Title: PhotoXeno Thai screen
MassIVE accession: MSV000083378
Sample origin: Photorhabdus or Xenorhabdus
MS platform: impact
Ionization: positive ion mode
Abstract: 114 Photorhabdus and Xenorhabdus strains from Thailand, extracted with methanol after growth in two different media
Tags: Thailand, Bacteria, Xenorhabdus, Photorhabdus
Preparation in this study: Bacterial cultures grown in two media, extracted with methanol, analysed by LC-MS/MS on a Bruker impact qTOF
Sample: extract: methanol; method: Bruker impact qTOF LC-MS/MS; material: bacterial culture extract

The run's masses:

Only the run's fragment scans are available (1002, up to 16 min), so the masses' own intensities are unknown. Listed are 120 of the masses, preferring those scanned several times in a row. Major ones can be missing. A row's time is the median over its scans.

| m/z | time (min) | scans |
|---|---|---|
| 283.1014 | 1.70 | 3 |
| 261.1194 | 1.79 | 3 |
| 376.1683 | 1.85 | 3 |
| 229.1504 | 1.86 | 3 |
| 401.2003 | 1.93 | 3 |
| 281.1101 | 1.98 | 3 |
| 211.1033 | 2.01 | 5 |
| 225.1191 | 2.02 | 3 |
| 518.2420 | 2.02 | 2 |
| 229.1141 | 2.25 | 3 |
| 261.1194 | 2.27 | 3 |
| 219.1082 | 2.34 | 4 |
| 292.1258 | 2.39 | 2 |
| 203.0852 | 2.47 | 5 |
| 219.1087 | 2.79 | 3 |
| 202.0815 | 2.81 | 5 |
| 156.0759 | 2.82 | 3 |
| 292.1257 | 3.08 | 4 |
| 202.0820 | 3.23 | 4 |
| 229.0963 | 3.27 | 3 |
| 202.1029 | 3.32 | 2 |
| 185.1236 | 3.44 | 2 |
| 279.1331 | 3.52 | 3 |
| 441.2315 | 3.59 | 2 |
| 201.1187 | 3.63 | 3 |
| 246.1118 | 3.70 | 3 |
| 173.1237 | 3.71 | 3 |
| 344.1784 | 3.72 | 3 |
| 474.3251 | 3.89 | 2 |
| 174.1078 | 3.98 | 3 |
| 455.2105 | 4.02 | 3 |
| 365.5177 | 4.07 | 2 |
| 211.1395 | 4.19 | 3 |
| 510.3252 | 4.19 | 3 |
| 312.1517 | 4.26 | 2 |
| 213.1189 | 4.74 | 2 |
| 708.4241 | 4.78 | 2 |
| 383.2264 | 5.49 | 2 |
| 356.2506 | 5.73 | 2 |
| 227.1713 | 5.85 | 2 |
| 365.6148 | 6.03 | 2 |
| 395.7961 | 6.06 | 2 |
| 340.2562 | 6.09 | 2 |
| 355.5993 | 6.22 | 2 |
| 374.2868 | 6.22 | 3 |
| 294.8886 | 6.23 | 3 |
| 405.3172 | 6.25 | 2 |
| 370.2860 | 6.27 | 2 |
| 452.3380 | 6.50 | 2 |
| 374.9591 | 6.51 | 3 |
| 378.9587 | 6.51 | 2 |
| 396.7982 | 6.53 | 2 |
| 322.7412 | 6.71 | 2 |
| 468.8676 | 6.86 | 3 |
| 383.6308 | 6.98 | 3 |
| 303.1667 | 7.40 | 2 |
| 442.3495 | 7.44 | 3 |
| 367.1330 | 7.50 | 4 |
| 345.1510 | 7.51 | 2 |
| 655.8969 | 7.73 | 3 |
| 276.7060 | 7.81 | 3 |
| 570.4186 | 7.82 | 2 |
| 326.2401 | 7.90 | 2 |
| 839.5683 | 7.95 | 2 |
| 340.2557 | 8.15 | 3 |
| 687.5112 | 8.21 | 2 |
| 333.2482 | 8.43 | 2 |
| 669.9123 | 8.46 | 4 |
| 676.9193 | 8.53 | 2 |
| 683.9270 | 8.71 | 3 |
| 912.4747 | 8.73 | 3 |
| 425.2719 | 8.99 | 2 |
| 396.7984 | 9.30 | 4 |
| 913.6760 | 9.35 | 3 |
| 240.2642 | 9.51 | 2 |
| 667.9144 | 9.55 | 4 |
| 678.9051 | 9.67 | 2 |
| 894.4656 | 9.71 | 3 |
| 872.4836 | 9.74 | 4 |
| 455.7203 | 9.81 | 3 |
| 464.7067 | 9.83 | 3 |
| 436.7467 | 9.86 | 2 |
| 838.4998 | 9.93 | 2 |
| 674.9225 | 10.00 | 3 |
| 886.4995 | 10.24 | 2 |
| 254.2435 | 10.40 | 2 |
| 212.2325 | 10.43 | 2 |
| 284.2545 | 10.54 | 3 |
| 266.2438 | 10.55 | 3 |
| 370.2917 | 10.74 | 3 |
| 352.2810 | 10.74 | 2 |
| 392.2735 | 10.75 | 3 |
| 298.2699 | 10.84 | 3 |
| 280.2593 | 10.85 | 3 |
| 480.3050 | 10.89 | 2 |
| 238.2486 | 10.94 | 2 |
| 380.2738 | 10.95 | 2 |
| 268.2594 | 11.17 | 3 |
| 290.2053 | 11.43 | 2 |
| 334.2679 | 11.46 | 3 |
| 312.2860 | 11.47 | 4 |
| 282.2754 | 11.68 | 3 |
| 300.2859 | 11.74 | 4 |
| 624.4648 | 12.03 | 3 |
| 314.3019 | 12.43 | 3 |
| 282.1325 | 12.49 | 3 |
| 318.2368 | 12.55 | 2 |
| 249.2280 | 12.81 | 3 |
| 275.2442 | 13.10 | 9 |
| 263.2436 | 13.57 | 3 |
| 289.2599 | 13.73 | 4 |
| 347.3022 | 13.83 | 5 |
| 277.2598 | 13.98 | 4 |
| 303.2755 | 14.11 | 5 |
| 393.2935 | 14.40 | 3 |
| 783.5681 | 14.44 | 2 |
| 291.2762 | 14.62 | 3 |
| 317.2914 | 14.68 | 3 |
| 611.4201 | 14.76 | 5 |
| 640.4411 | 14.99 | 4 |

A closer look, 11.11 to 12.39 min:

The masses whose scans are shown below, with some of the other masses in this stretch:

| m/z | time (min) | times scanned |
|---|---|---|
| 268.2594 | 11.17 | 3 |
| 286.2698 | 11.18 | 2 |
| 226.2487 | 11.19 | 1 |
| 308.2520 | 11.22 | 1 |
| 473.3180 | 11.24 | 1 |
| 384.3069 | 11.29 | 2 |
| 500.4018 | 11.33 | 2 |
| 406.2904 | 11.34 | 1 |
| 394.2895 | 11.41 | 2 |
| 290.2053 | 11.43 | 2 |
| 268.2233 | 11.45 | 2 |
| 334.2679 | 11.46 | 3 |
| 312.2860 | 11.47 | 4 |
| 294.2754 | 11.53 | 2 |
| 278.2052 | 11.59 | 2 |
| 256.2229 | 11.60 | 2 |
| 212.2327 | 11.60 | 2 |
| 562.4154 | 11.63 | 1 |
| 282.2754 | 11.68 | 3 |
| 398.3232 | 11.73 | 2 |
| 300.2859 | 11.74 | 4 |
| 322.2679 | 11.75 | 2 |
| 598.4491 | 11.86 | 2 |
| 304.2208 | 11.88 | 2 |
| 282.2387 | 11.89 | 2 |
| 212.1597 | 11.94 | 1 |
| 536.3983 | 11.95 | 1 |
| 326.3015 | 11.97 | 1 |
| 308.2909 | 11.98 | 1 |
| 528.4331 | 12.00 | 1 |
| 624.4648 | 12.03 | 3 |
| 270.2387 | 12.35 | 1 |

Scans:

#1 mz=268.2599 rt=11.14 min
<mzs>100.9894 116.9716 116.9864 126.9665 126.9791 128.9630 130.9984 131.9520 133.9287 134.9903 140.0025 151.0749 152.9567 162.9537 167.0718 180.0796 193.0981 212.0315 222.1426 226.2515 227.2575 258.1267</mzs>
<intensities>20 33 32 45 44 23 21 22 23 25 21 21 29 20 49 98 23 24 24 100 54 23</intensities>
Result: Mass differences fit C2H2O to 226.2515. Composition C17H34NO+; not identified further. This scan alone may not settle the call. Much of the strong signal is not assigned to this ion.

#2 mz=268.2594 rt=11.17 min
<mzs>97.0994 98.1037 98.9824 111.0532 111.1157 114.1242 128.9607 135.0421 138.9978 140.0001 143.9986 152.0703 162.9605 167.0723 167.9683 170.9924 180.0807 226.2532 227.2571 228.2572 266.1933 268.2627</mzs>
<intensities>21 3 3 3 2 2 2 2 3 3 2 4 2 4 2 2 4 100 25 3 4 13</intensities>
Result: Tentative composition C17H34NO+. This scan alone may not settle the call. (p = 0.79)

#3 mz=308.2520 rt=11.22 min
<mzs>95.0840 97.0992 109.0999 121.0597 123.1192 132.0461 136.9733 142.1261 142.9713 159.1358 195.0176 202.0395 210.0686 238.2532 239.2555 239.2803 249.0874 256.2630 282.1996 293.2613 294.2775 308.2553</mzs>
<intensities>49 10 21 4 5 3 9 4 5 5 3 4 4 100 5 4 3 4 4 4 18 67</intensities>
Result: Likely formula C17H35NO2 ([M+Na]+, ion C17H35NNaO2+). This ion alone may not settle the call. (p = 0.91)

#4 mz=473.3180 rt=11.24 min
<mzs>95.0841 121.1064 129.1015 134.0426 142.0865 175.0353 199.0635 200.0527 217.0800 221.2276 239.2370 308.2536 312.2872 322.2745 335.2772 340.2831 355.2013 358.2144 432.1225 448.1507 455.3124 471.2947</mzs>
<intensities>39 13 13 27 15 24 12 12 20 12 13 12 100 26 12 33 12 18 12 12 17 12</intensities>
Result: Assigned product ions: 312.2872 C19H38NO2+, 95.0841 C7H11+. Tentative composition C24H45N2O7+. (p = 0.59)

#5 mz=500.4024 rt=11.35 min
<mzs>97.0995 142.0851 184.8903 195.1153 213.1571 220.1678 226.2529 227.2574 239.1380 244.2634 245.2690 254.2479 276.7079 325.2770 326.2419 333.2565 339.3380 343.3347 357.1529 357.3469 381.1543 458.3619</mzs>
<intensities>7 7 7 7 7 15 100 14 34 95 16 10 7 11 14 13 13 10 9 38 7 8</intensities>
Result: Fragments: 244.2634 C15H34NO+, 239.1380 C12H19N2O3+, 226.2529 C15H32N+, 220.1678 C14H22NO+. Tentative composition C27H54N3O5+. (p = 0.61)

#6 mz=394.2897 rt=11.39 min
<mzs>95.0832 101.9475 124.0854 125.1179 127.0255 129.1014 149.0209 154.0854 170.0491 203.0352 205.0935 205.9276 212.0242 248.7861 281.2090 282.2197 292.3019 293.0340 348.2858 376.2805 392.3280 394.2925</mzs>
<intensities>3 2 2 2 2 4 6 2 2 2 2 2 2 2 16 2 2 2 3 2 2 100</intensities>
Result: Mass differences fit H2O to 376.2805, CH2O2 to 348.2858. Likely formula C21H41NO4 ([M+Na]+, ion C21H41NNaO4+). (p = 0.82). Class: Carboxylic acids and derivatives. This scan alone may not settle the call.
Ranked candidates for C21H41NO4 [M+Na]+: CCCCCCCCCCCCC(O)CC(=O)NC(CC(C)C)C(=O)O (in silico) 0.13 | something else 0.87

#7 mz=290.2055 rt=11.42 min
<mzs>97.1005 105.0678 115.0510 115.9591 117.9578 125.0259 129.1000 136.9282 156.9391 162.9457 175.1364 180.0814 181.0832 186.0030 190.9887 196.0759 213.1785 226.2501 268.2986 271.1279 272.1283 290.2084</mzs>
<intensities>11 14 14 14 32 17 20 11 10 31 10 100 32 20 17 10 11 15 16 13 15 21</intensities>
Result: Small ions: 97.1005 C7H13+. No formula scored well. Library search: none.

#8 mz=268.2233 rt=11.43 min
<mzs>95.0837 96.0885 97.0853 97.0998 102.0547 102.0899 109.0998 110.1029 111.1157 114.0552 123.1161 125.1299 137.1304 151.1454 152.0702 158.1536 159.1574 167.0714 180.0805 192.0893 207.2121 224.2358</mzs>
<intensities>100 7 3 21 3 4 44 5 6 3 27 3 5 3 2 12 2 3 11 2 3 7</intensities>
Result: Small ions: 111.1157 C8H15+, 97.0998 C7H13+. Formula candidates: C16H30NO2+ 0.38. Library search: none.

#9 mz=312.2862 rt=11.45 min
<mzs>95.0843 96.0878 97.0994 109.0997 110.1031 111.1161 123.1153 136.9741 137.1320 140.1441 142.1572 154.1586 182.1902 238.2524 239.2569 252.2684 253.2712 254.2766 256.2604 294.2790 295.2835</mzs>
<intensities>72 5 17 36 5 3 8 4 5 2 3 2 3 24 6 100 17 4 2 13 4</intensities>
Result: Tentative composition C19H38NO2+. This scan alone may not settle the call. (p = 0.65)

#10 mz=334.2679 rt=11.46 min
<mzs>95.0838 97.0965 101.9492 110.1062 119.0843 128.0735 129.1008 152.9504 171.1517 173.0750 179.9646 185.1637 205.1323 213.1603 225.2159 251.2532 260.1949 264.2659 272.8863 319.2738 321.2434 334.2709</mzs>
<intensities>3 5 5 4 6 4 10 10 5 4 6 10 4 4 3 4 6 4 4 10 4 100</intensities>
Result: Tentative composition C19H37NNaO2+. This ion alone may not settle the call.

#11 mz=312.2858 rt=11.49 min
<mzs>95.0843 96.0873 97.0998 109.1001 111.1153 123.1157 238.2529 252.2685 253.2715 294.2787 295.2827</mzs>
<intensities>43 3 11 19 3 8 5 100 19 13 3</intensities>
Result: Tentative composition C19H38NO2+. This scan alone may not settle the call. (p = 0.81)

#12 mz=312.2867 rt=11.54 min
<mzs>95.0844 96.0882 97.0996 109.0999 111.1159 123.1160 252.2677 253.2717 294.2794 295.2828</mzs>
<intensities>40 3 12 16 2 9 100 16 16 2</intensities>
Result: Mass differences fit C2H4O2 to 252.2677. Composition C19H38NO2+; not identified further. This scan alone may not settle the call. (p = 0.94)

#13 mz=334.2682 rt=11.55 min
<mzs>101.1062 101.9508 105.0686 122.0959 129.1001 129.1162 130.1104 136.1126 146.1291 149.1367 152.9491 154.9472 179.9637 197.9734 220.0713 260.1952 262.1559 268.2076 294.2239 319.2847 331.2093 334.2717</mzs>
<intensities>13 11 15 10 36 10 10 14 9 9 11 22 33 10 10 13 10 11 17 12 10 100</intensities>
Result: Composition C19H37NNaO2+; not identified further. This ion alone may not settle the call. Much of the strong signal is not assigned to this ion.

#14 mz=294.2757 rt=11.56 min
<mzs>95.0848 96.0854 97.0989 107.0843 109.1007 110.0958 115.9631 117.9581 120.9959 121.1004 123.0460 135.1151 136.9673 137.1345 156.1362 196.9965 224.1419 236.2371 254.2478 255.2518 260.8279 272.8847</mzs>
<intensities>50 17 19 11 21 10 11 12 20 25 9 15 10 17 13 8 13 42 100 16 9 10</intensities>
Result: Assigned ions: 254.2478 C16H32NO+, 236.2371 C16H30N+, 121.1004 C9H13+, 95.0848 C7H11+. Tentative composition C19H36NO+. (p = 0.58).
Ranked candidates for C19H35NO [M+H]+: hydroxy perhexiline, OC1CCC(C(CC2CCCCN2)C2CCCCC2)CC1 0.38 | something else 0.62

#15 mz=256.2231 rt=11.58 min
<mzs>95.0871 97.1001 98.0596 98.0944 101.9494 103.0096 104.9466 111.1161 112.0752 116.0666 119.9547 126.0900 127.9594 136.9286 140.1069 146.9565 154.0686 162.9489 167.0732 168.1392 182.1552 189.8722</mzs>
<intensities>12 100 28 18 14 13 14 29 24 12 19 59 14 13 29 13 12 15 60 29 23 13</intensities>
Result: Small ions: 98.0944 C6H12N+, 97.1001 C7H13+. No formula scored well. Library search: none.

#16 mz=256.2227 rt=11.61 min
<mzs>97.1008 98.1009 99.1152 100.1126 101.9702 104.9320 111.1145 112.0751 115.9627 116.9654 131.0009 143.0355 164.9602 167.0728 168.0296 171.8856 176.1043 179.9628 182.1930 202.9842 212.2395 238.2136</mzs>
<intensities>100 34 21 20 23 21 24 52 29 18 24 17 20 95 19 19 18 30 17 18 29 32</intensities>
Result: Mass differences fit H2O to 238.2136. Small ions: 111.1145 C8H15+, 99.1152 C7H15+. No formula scored well. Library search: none.

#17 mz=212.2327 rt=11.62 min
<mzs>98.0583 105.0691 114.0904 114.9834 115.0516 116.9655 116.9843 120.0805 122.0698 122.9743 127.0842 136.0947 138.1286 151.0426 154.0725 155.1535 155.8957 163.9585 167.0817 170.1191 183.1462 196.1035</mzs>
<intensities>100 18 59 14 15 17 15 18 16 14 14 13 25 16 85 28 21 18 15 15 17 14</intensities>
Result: No formula scored well. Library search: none.

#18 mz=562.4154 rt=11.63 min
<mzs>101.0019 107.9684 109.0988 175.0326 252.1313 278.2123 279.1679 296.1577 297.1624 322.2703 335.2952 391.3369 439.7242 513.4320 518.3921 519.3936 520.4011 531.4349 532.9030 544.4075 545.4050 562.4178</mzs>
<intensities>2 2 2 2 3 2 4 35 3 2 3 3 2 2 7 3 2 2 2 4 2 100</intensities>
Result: Mass differences fit H2O to 544.4075. Formula candidates: C32H56N3O5+ 0.45. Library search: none.

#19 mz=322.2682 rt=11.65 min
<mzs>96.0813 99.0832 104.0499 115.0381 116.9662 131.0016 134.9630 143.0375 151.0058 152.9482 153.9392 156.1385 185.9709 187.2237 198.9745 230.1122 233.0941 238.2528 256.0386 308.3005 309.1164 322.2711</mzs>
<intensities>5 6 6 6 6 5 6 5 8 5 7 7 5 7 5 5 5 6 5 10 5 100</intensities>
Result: Tentative composition C20H36NO2+. This scan alone may not settle the call.

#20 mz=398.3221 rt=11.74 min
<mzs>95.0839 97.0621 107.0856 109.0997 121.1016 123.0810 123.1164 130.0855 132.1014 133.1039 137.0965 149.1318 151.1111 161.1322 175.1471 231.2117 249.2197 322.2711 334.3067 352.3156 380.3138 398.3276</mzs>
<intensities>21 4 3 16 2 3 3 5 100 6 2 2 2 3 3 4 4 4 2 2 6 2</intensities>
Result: Fragment formulas: 380.3138 C23H42NO3+, 132.1014 C6H14NO2+, 109.0997 C8H13+, 95.0839 C7H11+. Composition C23H44NO4+; not identified further. (p = 0.94) Class: Carboxylic acids and derivatives.

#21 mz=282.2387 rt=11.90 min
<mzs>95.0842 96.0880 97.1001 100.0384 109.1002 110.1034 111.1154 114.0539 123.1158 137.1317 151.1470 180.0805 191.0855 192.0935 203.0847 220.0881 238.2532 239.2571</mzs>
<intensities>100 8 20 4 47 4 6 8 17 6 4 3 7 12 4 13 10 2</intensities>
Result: Tentative composition C17H32NO2+. This scan alone may not settle the call. (p = 0.81)

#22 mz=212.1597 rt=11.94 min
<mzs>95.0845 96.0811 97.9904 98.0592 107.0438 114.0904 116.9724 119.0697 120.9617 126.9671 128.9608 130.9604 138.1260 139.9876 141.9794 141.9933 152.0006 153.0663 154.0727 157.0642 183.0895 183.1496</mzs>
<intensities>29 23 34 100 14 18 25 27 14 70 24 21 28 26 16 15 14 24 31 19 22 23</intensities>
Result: No formula scored well. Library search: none.

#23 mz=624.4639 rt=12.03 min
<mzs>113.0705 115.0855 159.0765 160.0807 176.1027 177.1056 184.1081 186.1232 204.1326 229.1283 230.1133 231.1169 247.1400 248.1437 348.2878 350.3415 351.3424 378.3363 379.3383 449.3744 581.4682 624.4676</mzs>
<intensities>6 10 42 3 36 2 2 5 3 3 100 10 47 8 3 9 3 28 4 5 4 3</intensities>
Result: Small ions: 115.0855 C5H11N2O+. Formula candidates: C38H62N3O4+ 0.15. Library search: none.

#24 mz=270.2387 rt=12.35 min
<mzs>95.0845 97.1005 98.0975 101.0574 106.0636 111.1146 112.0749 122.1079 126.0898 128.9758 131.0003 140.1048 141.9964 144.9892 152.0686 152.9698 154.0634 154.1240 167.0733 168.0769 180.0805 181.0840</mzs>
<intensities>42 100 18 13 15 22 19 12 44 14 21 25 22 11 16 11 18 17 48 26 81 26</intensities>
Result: Small ions: 111.1146 C8H15+. No formula scored well. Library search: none.

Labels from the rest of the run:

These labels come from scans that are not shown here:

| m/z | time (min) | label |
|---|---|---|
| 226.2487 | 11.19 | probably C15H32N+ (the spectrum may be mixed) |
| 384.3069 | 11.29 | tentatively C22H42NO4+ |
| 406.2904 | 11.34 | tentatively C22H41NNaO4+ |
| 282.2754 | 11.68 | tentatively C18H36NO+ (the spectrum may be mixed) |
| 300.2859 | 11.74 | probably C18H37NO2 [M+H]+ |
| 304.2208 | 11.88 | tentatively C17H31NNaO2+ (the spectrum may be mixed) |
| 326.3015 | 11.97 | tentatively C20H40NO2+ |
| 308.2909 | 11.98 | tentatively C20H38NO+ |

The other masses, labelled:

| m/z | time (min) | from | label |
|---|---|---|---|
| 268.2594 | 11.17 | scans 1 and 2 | probably C17H34NO+ (the spectrum may be mixed) |
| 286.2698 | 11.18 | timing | probably [M+H]+ of the molecule that gives 308.2520 (C17H35NO2) |
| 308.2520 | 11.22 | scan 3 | probably C17H35NO2 [M+Na]+ |
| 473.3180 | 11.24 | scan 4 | tentatively C24H45N2O7+ |
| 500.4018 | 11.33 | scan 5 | tentatively C27H54N3O5+ |
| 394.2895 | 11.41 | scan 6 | probably C21H41NO4 [M+Na]+ |
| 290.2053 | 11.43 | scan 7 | unknown |
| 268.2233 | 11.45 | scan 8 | unknown |
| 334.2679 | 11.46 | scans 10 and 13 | tentatively C19H37NNaO2+ |
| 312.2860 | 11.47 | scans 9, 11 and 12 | tentatively C19H38NO2+ |
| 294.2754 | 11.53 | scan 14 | tentatively C19H36NO+ |
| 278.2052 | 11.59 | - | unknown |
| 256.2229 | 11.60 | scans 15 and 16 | unknown |
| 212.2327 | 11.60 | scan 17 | unknown |
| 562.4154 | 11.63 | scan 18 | unknown |
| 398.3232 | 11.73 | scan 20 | C23H44NO4+ |
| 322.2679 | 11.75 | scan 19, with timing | tentatively C20H36NO2+, though it may just be [M+Na]+ of the molecule that gives 300.2859 (C18H37NO2) |
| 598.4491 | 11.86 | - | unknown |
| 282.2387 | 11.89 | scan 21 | tentatively C17H32NO2+ |
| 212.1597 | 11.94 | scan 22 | unknown |
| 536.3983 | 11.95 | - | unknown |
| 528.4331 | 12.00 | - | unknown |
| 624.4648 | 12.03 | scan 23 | unknown |
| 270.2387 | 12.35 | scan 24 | unknown |

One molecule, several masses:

- At 11.22 min, 2 masses probably come from one molecule, C17H35NO2: 308.2520 [M+Na]+ and 286.2698 [M+H]+.